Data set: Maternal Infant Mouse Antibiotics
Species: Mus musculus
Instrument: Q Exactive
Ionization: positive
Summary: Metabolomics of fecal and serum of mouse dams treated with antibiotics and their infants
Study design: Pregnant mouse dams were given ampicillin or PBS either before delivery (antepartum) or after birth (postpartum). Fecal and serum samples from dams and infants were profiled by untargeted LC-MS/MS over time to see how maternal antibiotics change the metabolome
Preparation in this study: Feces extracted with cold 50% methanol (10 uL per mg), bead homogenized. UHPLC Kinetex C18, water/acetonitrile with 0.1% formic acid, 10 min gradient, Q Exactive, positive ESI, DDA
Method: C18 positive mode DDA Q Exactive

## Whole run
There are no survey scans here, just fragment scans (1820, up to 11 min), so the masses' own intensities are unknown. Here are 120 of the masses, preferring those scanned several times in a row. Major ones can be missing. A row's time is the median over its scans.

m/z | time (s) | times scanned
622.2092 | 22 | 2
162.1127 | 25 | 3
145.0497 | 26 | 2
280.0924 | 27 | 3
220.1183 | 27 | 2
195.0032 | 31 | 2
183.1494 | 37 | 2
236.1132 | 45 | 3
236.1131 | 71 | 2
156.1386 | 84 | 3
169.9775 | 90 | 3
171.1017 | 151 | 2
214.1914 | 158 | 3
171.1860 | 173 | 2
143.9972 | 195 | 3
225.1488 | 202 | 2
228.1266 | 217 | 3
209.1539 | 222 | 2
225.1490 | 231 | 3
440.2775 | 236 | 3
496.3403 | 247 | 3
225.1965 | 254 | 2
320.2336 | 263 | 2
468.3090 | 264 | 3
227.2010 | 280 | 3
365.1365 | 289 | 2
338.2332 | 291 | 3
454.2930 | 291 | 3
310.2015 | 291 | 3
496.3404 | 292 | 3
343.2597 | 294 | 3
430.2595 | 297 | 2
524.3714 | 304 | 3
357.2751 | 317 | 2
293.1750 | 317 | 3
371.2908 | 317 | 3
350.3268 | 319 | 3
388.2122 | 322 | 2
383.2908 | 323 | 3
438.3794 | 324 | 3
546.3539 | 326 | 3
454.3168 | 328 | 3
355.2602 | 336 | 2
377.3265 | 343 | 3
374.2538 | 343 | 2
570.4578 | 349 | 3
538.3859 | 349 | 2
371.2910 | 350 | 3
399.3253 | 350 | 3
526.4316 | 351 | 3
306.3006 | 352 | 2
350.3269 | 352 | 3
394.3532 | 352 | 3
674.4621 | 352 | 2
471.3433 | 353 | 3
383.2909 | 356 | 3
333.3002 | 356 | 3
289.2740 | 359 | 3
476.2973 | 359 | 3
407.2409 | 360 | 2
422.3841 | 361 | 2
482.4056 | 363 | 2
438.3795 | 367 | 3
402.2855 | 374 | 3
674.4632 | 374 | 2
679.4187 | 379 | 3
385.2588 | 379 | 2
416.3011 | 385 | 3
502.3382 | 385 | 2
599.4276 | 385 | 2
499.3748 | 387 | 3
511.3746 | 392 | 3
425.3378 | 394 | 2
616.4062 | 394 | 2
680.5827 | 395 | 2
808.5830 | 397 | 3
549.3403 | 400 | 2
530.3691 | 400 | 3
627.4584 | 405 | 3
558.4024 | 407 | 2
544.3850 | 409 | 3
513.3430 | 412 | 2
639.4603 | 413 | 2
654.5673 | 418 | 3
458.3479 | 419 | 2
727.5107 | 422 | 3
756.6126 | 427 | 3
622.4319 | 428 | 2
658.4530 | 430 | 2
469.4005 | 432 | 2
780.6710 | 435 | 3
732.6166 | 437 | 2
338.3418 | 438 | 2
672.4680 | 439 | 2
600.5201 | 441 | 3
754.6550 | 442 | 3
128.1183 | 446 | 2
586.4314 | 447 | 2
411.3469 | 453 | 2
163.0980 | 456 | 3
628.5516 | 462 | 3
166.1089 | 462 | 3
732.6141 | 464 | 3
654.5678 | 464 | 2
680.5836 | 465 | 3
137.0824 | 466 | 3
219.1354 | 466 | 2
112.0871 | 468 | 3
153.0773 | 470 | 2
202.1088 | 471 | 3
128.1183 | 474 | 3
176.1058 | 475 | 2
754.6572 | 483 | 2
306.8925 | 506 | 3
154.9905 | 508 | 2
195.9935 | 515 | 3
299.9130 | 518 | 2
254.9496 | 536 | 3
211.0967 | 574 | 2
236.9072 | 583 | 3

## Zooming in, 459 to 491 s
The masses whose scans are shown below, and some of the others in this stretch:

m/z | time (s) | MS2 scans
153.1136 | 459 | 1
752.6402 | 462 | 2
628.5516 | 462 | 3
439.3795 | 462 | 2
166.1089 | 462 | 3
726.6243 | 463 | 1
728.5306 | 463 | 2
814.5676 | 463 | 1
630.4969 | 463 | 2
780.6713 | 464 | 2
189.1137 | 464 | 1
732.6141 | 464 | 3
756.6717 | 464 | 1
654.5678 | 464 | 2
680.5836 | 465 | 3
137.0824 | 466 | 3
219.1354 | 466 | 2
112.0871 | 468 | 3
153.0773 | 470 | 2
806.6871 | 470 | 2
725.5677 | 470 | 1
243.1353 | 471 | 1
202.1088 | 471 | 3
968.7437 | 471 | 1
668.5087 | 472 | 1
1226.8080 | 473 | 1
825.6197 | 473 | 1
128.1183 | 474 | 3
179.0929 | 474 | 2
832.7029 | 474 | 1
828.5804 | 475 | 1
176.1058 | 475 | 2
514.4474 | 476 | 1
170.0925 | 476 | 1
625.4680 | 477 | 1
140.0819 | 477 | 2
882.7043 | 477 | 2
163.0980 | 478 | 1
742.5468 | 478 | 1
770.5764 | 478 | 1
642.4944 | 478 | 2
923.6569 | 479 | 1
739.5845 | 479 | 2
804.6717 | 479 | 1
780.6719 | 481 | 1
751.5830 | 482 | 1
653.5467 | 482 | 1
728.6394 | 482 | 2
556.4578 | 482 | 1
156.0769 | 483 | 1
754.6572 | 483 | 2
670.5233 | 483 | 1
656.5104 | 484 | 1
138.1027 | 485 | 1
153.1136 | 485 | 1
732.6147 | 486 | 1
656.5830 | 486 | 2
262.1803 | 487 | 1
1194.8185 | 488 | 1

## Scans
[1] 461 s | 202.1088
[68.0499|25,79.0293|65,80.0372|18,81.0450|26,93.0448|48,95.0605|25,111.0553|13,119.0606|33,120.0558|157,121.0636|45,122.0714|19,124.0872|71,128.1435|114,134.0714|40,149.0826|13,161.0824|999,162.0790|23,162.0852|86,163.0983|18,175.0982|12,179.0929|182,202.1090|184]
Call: Ion formula C10H12N5+; adduct and structure open.
Peaks: m/z 79.0293 C4H3N2+ loss of C6H9N3; m/z 93.0448 C5H5N2+ loss of C5H7N3; m/z 120.0558 C6H6N3+ loss of C4H6N2; m/z 124.0872 C6H10N3+ loss of C4H2N2; m/z 161.0824 C8H9N4+ loss of C2H3N; m/z 202.1090 precursor

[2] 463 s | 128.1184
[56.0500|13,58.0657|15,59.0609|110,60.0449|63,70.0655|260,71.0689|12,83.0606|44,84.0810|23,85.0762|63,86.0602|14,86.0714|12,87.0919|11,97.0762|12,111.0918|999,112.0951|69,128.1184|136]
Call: Ion formula C6H14N3+; adduct and structure open.
Ranked candidates for C6H13N3 [M+H]+: 2-(2-methyl-4,5-dihydroimidazol-1-yl)ethanamine, CC1=NCCN1CCN (10%); none of these (90%)
Peaks: m/z 59.0609 C2H7N2+ loss of C4H7N; m/z 70.0655 C4H8N+ loss of C2H6N2; m/z 83.0606 C4H7N2+ loss of C2H7N; m/z 85.0762 C4H9N2+ loss of C2H5N; m/z 111.0918 C6H11N2+ loss of NH3; m/z 128.1184 precursor

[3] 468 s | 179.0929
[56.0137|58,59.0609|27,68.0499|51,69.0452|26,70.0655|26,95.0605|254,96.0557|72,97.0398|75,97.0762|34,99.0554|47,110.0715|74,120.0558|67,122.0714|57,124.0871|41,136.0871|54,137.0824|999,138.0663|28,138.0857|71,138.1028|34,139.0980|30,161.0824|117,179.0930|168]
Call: Ion formula C8H11N4O+; adduct and structure open.
Peaks: m/z 56.0137 C2H2NO+ loss of C6H9N3; m/z 68.0499 C4H6N+ loss of C4H5N3O; m/z 95.0605 C5H7N2+ loss of C3H4N2O; m/z 96.0557 C4H6N3+ loss of C4H5NO; m/z 97.0398 C4H5N2O+ loss of C4H6N2; m/z 99.0554 C4H7N2O+ loss of C4H4N2; m/z 110.0715 C5H8N3+ loss of C3H3NO; m/z 120.0558 C6H6N3+ loss of C2H5NO; m/z 122.0714 C6H8N3+ loss of C2H3NO; m/z 124.0871 C6H10N3+ loss of C2HNO; m/z 136.0871 C7H10N3+ loss of HNCO; m/z 137.0824 C6H9N4+ loss of C2H2O; m/z 161.0824 C8H9N4+ loss of H2O; m/z 179.0930 precursor

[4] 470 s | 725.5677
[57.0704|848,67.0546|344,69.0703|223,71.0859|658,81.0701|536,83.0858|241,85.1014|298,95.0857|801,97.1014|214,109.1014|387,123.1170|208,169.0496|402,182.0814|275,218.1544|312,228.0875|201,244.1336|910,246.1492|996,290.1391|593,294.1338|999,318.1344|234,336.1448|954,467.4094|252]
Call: Ranked ion formulas (unconfirmed): C41H77N2O8+ 0.68. If C41H77N2O8+: peaks explained: 467.4094 C29H55O4+, 336.1448 C17H22NO6+, 318.1344 C17H20NO5+, 294.1338 C15H20NO5+, 290.1391 C16H20NO4+, 246.1492 C15H20NO2+, 244.1336 C15H18NO2+, 228.0875 C10H14NO5+, 218.1544 C14H20NO+, 182.0814 C9H12NO3+, 169.0496 C8H9O4+, 123.1170 C9H15+, 109.1014 C8H13+, 97.1014 C7H13+, 95.0857 C7H11+, 85.1014 C6H13+, 83.0858 C6H11+, 81.0701 C6H9+, 71.0859 C5H11+, 69.0703 C5H9+, 67.0546 C5H7+, 57.0704 C4H9+. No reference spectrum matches.

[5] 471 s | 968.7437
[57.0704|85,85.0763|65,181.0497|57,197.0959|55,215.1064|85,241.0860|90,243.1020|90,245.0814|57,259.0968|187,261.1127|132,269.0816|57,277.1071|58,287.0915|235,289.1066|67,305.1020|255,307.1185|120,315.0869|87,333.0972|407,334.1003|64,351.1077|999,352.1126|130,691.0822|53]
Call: By mass alone: 85.0763 C4H9N2+, 57.0704 C4H9+. No confident formula. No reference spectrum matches.

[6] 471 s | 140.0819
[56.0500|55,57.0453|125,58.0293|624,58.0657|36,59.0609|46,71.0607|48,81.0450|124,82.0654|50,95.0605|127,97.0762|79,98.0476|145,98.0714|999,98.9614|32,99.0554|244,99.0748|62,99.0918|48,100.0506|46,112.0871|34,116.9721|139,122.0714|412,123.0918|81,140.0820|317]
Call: Ion C6H10N3O+, likely [M+H]+ of C6H9N3O; structure open.
Peaks: m/z 56.0500 C3H6N+ loss of C3H4N2O; m/z 57.0453 C2H5N2+ loss of C4H5NO; m/z 58.0293 C2H4NO+ loss of C4H6N2; m/z 59.0609 C2H7N2+ loss of C4H3NO; m/z 71.0607 C3H7N2+ loss of C3H3NO; m/z 81.0450 C4H5N2+ loss of C2H5NO; m/z 82.0654 C5H8N+ loss of CH2N2O; m/z 95.0605 C5H7N2+ loss of CH3NO; m/z 97.0762 C5H9N2+ loss of HNCO; m/z 98.0714 C4H8N3+ loss of C2H2O; m/z 99.0554 C4H7N2O+ loss of C2H3N; m/z 100.0506 C3H6N3O+ loss of C3H4; m/z 122.0714 C6H8N3+ loss of H2O; m/z 140.0820 precursor

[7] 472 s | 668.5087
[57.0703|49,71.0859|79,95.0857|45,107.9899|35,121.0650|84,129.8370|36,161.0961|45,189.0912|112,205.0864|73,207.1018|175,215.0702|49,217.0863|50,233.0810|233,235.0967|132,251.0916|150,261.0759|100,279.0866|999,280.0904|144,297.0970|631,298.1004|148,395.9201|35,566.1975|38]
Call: By mass alone: 121.0650 C8H9O+, 71.0859 C5H11+. No confident formula. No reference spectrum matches.

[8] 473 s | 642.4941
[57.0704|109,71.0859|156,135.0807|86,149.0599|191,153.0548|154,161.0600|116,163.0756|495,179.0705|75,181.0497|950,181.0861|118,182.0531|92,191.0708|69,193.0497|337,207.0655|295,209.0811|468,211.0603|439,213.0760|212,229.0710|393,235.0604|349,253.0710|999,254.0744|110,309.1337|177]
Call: Ion C36H68NO8+, likely [M+NH4]+ of C36H64O8; structure open. Class: Carboxylic acids and derivatives. A better scan would help confirm this.
Peaks: m/z 57.0704 C4H9+; m/z 71.0859 C5H11+; m/z 135.0807 C9H11O+; m/z 149.0599 C9H9O2+; m/z 153.0548 C8H9O3+; m/z 161.0600 C10H9O2+; m/z 163.0756 C10H11O2+; m/z 179.0705 C10H11O3+; m/z 181.0497 C9H9O4+; m/z 181.0861 C10H13O3+; m/z 191.0708 C11H11O3+; m/z 193.0497 C10H9O4+; m/z 207.0655 C11H11O4+; m/z 209.0811 C11H13O4+; m/z 211.0603 C10H11O5+; m/z 213.0760 C10H13O5+; m/z 229.0710 C10H13O6+; m/z 235.0604 C12H11O5+; m/z 253.0710 C12H13O6+; m/z 309.1337 C16H21O6+

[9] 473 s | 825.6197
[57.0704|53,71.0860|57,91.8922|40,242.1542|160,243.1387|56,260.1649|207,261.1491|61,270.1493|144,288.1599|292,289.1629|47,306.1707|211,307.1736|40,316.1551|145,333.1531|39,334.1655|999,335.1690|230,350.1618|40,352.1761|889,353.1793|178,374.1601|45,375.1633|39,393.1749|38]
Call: By mass alone: 71.0860 C5H11+, 57.0704 C4H9+. No confident formula. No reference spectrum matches.

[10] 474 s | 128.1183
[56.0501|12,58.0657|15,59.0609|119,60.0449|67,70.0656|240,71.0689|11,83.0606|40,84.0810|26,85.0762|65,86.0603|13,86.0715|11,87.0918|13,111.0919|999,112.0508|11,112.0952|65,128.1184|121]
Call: Ion formula C6H14N3+; adduct and structure open.
Ranked candidates for C6H13N3 [M+H]+: 2-(2-methyl-4,5-dihydroimidazol-1-yl)ethanamine, CC1=NCCN1CCN (10%); none of these (90%)
Peaks: m/z 59.0609 C2H7N2+ loss of C4H7N; m/z 70.0656 C4H8N+ loss of C2H6N2; m/z 85.0762 C4H9N2+ loss of C2H5N; m/z 111.0919 C6H11N2+ loss of NH3; m/z 128.1184 precursor

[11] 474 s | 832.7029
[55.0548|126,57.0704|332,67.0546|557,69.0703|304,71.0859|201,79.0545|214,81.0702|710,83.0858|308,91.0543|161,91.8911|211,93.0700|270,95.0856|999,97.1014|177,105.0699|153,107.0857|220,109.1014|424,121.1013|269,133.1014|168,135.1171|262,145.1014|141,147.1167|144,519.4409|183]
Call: Ion formula probably C51H94NO7+.
Peaks: m/z 55.0548 C4H7+; m/z 57.0704 C4H9+; m/z 67.0546 C5H7+; m/z 69.0703 C5H9+; m/z 71.0859 C5H11+; m/z 79.0545 C6H7+; m/z 81.0702 C6H9+; m/z 83.0858 C6H11+; m/z 91.0543 C7H7+; m/z 93.0700 C7H9+; m/z 95.0856 C7H11+; m/z 97.1014 C7H13+; m/z 105.0699 C8H9+; m/z 107.0857 C8H11+; m/z 109.1014 C8H13+; m/z 121.1013 C9H13+; m/z 133.1014 C10H13+; m/z 135.1171 C10H15+; m/z 145.1014 C11H13+; m/z 147.1167 C11H15+; m/z 519.4409 C33H59O4+

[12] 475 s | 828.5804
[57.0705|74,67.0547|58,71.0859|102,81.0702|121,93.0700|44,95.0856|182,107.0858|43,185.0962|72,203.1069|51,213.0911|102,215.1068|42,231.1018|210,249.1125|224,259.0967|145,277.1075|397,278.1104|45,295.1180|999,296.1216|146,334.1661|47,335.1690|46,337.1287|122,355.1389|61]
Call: By mass alone: 95.0856 C7H11+, 81.0702 C6H9+, 71.0859 C5H11+, 67.0547 C5H7+, 57.0705 C4H9+. No confident formula. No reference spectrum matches.

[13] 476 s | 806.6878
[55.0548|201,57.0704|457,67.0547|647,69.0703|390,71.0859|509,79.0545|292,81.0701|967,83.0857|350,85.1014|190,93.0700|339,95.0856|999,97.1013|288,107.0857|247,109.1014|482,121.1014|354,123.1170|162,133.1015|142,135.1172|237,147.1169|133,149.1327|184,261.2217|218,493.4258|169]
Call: Ion formula probably C49H92NO7+.
Peaks: m/z 55.0548 C4H7+; m/z 57.0704 C4H9+; m/z 67.0547 C5H7+; m/z 69.0703 C5H9+; m/z 71.0859 C5H11+; m/z 79.0545 C6H7+; m/z 81.0701 C6H9+; m/z 83.0857 C6H11+; m/z 85.1014 C6H13+; m/z 93.0700 C7H9+; m/z 95.0856 C7H11+; m/z 97.1013 C7H13+; m/z 107.0857 C8H11+; m/z 109.1014 C8H13+; m/z 121.1014 C9H13+; m/z 123.1170 C9H15+; m/z 133.1015 C10H13+; m/z 135.1172 C10H15+; m/z 147.1169 C11H15+; m/z 149.1327 C11H17+; m/z 261.2217 C18H29O+; m/z 493.4258 C31H57O4+

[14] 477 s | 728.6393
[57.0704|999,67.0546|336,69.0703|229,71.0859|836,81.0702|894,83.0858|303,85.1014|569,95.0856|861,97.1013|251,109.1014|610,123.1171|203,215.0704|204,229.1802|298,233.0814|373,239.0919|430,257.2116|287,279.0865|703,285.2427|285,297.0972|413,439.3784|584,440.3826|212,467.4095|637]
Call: Ranked ion formulas (unconfirmed): C43H86NO7+ 0.73. If C43H86NO7+: assigned product ions: 467.4095 C29H55O4+, 439.3784 C27H51O4+, 285.2427 C17H33O3+, 257.2116 C15H29O3+, 239.0919 C12H15O5+, 229.1802 C13H25O3+, 123.1171 C9H15+, 109.1014 C8H13+, 97.1013 C7H13+, 95.0856 C7H11+, 85.1014 C6H13+, 83.0858 C6H11+, 81.0702 C6H9+, 71.0859 C5H11+, 69.0703 C5H9+, 67.0546 C5H7+, 57.0704 C4H9+. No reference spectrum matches.

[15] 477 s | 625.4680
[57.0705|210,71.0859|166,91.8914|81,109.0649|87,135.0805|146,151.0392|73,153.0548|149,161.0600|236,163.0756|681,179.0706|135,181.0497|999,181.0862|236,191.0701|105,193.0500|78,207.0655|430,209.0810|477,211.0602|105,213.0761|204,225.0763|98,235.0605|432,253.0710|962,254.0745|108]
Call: Appears at about the same time as scan 8, and together they fit one molecule, C36H64O8, as [M+NH4]+ there and [M+H]+ here. That would make the ion C36H65O8+.
Peaks: m/z 57.0705 C4H9+; m/z 71.0859 C5H11+; m/z 109.0649 C7H9O+; m/z 135.0805 C9H11O+; m/z 151.0392 C8H7O3+; m/z 153.0548 C8H9O3+; m/z 161.0600 C10H9O2+; m/z 163.0756 C10H11O2+; m/z 179.0706 C10H11O3+; m/z 181.0497 C9H9O4+; m/z 181.0862 C10H13O3+; m/z 191.0701 C11H11O3+; m/z 193.0500 C10H9O4+; m/z 207.0655 C11H11O4+; m/z 209.0810 C11H13O4+; m/z 211.0602 C10H11O5+; m/z 213.0761 C10H13O5+; m/z 225.0763 C11H13O5+; m/z 235.0605 C12H11O5+; m/z 253.0710 C12H13O6+

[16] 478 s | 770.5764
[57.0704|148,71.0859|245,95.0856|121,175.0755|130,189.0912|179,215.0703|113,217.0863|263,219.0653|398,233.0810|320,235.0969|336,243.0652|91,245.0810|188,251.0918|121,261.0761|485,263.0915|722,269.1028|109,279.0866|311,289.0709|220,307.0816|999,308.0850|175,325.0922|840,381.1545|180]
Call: By mass alone: 95.0856 C7H11+, 71.0859 C5H11+, 57.0704 C4H9+. No confident formula. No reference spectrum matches.

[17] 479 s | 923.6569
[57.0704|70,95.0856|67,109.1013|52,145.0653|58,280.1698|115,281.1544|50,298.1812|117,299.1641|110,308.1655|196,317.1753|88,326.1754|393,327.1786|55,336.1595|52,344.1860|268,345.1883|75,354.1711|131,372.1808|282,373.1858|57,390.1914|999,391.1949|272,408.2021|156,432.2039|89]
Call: By mass alone: 109.1013 C8H13+, 95.0856 C7H11+, 57.0704 C4H9+. No confident formula. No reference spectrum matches.

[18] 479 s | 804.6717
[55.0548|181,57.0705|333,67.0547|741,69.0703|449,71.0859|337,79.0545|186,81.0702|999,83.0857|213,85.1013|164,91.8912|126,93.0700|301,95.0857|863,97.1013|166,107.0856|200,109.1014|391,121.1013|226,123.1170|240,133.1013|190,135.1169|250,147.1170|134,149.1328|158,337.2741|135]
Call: Ion formula probably C49H90NO7+. This ion alone may not settle the call.
Peaks: m/z 55.0548 C4H7+; m/z 57.0705 C4H9+; m/z 67.0547 C5H7+; m/z 69.0703 C5H9+; m/z 71.0859 C5H11+; m/z 79.0545 C6H7+; m/z 81.0702 C6H9+; m/z 83.0857 C6H11+; m/z 85.1013 C6H13+; m/z 93.0700 C7H9+; m/z 95.0857 C7H11+; m/z 97.1013 C7H13+; m/z 107.0856 C8H11+; m/z 109.1014 C8H13+; m/z 121.1013 C9H13+; m/z 123.1170 C9H15+; m/z 133.1013 C10H13+; m/z 135.1169 C10H15+; m/z 147.1170 C11H15+; m/z 149.1328 C11H17+; m/z 337.2741 C21H37O3+

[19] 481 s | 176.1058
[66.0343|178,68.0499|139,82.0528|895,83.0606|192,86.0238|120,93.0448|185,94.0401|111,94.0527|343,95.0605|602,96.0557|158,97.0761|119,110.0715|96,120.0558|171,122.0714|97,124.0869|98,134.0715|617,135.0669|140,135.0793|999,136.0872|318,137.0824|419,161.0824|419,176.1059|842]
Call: By mass alone: 161.0824 C8H9N4+, 137.0824 C6H9N4+, 136.0872 C7H10N3+, 135.0669 C6H7N4+, 134.0715 C7H8N3+, 122.0714 C6H8N3+, 120.0558 C6H6N3+, 110.0715 C5H8N3+, 68.0499 C4H6N+, 66.0343 C4H4N+. No confident formula. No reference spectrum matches.

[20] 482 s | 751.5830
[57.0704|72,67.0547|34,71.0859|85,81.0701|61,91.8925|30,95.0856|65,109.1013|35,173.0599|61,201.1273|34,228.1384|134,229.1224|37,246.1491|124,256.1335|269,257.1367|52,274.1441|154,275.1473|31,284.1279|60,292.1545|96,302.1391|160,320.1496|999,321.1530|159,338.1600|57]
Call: By mass alone: 95.0856 C7H11+, 81.0701 C6H9+, 71.0859 C5H11+, 57.0704 C4H9+. No confident formula. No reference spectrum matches.

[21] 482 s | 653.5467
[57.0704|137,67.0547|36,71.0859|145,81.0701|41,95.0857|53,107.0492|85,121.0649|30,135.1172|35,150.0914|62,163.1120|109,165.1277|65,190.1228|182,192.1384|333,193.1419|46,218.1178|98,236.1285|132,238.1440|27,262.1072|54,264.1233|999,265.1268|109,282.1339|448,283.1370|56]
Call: Ion formula probably C38H73N2O6+. This spectrum alone may not be enough to confirm it.
Peaks: m/z 57.0704 C4H9+; m/z 71.0859 C5H11+; m/z 81.0701 C6H9+; m/z 95.0857 C7H11+; m/z 107.0492 C7H7O+; m/z 150.0914 C9H12NO+; m/z 163.1120 C11H15O+; m/z 165.1277 C11H17O+; m/z 190.1228 C12H16NO+; m/z 192.1384 C12H18NO+; m/z 218.1178 C13H16NO2+; m/z 236.1285 C13H18NO3+; m/z 262.1072 C14H16NO4+; m/z 264.1233 C14H18NO4+; m/z 282.1339 C14H20NO5+

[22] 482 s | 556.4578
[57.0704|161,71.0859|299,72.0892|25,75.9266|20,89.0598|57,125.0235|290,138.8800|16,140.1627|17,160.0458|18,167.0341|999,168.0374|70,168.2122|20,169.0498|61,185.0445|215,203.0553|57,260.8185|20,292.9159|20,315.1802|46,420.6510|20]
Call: Ion formula probably C32H62NO6+.
Peaks: m/z 57.0704 C4H9+; m/z 71.0859 C5H11+; m/z 125.0235 C6H5O3+; m/z 167.0341 C8H7O4+; m/z 169.0498 C8H9O4+; m/z 185.0445 C8H9O5+; m/z 203.0553 C8H11O6+; m/z 315.1802 C16H27O6+

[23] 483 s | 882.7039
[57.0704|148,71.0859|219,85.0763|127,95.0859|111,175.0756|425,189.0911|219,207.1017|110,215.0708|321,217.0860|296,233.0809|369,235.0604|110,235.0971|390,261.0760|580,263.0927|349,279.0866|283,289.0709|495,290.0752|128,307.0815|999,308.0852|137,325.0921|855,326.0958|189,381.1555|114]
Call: By mass alone: 95.0859 C7H11+, 85.0763 C4H9N2+, 71.0859 C5H11+, 57.0704 C4H9+. No confident formula. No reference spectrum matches.

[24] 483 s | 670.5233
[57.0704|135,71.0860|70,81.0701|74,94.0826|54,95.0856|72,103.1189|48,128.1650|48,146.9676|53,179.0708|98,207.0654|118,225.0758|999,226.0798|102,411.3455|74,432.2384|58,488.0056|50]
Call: By mass alone: 95.0856 C7H11+, 81.0701 C6H9+, 71.0860 C5H11+, 57.0704 C4H9+. Ranked ion formulas (unconfirmed): C36H73NNaO8+ 0.48. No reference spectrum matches.

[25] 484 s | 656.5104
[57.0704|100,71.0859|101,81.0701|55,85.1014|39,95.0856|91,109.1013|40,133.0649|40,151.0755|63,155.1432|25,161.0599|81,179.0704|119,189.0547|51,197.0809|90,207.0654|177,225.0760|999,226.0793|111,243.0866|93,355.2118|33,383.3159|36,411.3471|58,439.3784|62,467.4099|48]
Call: Ion C37H70NO8+, likely [M+NH4]+ of C37H66O8; structure open. Class: Carboxylic acids and derivatives.
Peaks: m/z 57.0704 C4H9+; m/z 71.0859 C5H11+; m/z 81.0701 C6H9+; m/z 95.0856 C7H11+; m/z 109.1013 C8H13+; m/z 151.0755 C9H11O2+; m/z 161.0599 C10H9O2+; m/z 179.0704 C10H11O3+; m/z 189.0547 C11H9O3+; m/z 197.0809 C10H13O4+; m/z 207.0654 C11H11O4+; m/z 225.0760 C11H13O5+; m/z 243.0866 C11H15O6+; m/z 411.3471 C25H47O4+; m/z 439.3784 C27H51O4+; m/z 467.4099 C29H55O4+ loss of C8H15NO4

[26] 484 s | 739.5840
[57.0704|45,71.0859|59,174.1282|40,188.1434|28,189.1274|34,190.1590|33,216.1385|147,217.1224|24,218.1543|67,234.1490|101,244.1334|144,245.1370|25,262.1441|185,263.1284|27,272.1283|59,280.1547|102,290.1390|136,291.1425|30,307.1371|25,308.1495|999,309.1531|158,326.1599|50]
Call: Ion formula probably C45H80NaO6+. This ion alone may not settle the call. Some main peaks are unassigned, so the spectrum may be mixed.

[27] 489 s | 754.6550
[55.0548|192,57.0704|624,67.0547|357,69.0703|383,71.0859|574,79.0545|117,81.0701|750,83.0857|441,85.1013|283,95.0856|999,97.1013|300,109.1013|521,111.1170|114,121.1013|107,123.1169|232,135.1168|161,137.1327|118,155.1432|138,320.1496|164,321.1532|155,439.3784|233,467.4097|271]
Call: Ion formula probably C45H88NO7+.
Peaks: m/z 55.0548 C4H7+; m/z 57.0704 C4H9+; m/z 67.0547 C5H7+; m/z 69.0703 C5H9+; m/z 71.0859 C5H11+; m/z 79.0545 C6H7+; m/z 81.0701 C6H9+; m/z 83.0857 C6H11+; m/z 85.1013 C6H13+; m/z 95.0856 C7H11+; m/z 97.1013 C7H13+; m/z 109.1013 C8H13+; m/z 111.1170 C8H15+; m/z 121.1013 C9H13+; m/z 123.1169 C9H15+; m/z 135.1168 C10H15+; m/z 137.1327 C10H17+; m/z 155.1432 C10H19O+; m/z 439.3784 C27H51O4+; m/z 467.4097 C29H55O4+

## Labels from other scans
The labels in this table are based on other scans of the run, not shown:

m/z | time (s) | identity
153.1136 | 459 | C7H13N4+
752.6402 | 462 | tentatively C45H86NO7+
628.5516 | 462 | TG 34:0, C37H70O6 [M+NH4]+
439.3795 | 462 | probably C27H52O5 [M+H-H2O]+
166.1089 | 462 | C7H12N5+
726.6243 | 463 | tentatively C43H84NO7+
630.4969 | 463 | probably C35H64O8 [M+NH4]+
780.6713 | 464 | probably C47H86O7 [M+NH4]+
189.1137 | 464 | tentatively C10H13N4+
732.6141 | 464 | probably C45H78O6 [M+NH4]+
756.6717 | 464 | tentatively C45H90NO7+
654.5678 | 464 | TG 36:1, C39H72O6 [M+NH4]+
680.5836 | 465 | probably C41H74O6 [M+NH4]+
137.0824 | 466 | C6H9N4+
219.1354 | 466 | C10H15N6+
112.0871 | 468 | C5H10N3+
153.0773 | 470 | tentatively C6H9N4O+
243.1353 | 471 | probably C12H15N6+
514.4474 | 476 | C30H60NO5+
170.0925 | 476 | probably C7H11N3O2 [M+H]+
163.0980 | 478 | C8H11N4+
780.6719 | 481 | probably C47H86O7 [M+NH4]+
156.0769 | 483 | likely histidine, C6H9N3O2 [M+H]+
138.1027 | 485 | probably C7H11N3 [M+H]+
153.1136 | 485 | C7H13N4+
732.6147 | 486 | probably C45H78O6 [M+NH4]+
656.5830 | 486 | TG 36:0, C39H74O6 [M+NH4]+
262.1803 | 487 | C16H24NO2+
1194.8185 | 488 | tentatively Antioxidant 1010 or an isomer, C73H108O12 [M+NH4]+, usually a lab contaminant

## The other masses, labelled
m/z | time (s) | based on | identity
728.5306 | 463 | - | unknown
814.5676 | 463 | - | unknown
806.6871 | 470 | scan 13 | tentatively C49H92NO7+
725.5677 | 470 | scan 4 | unknown
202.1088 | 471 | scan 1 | C10H12N5+
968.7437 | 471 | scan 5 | unknown
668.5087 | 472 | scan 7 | unknown
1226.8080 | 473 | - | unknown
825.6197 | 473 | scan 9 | unknown
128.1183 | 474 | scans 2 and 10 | C6H14N3+
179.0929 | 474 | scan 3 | C8H11N4O+
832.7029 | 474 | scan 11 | tentatively C51H94NO7+
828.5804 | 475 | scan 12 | unknown
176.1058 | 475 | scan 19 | unknown
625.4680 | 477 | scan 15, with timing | probably [M+H]+ of the molecule that gives 642.4944 (C36H64O8)
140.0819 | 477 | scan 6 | probably C6H9N3O [M+H]+
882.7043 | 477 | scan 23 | unknown
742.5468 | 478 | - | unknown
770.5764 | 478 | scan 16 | unknown
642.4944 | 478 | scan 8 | probably C36H64O8 [M+NH4]+
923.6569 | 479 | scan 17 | unknown
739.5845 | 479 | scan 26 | tentatively C45H80NaO6+ (the spectrum may be mixed)
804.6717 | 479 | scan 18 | tentatively C49H90NO7+
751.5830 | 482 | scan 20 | unknown
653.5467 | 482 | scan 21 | tentatively C38H73N2O6+
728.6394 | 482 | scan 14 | unknown
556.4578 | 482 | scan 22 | tentatively C32H62NO6+
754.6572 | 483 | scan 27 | tentatively C45H88NO7+
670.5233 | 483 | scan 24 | unknown
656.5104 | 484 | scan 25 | probably C37H66O8 [M+NH4]+

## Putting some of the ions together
- At 478 s, 2 masses probably come from one molecule, C36H64O8: 642.4944 [M+NH4]+ and 625.4680 [M+H]+.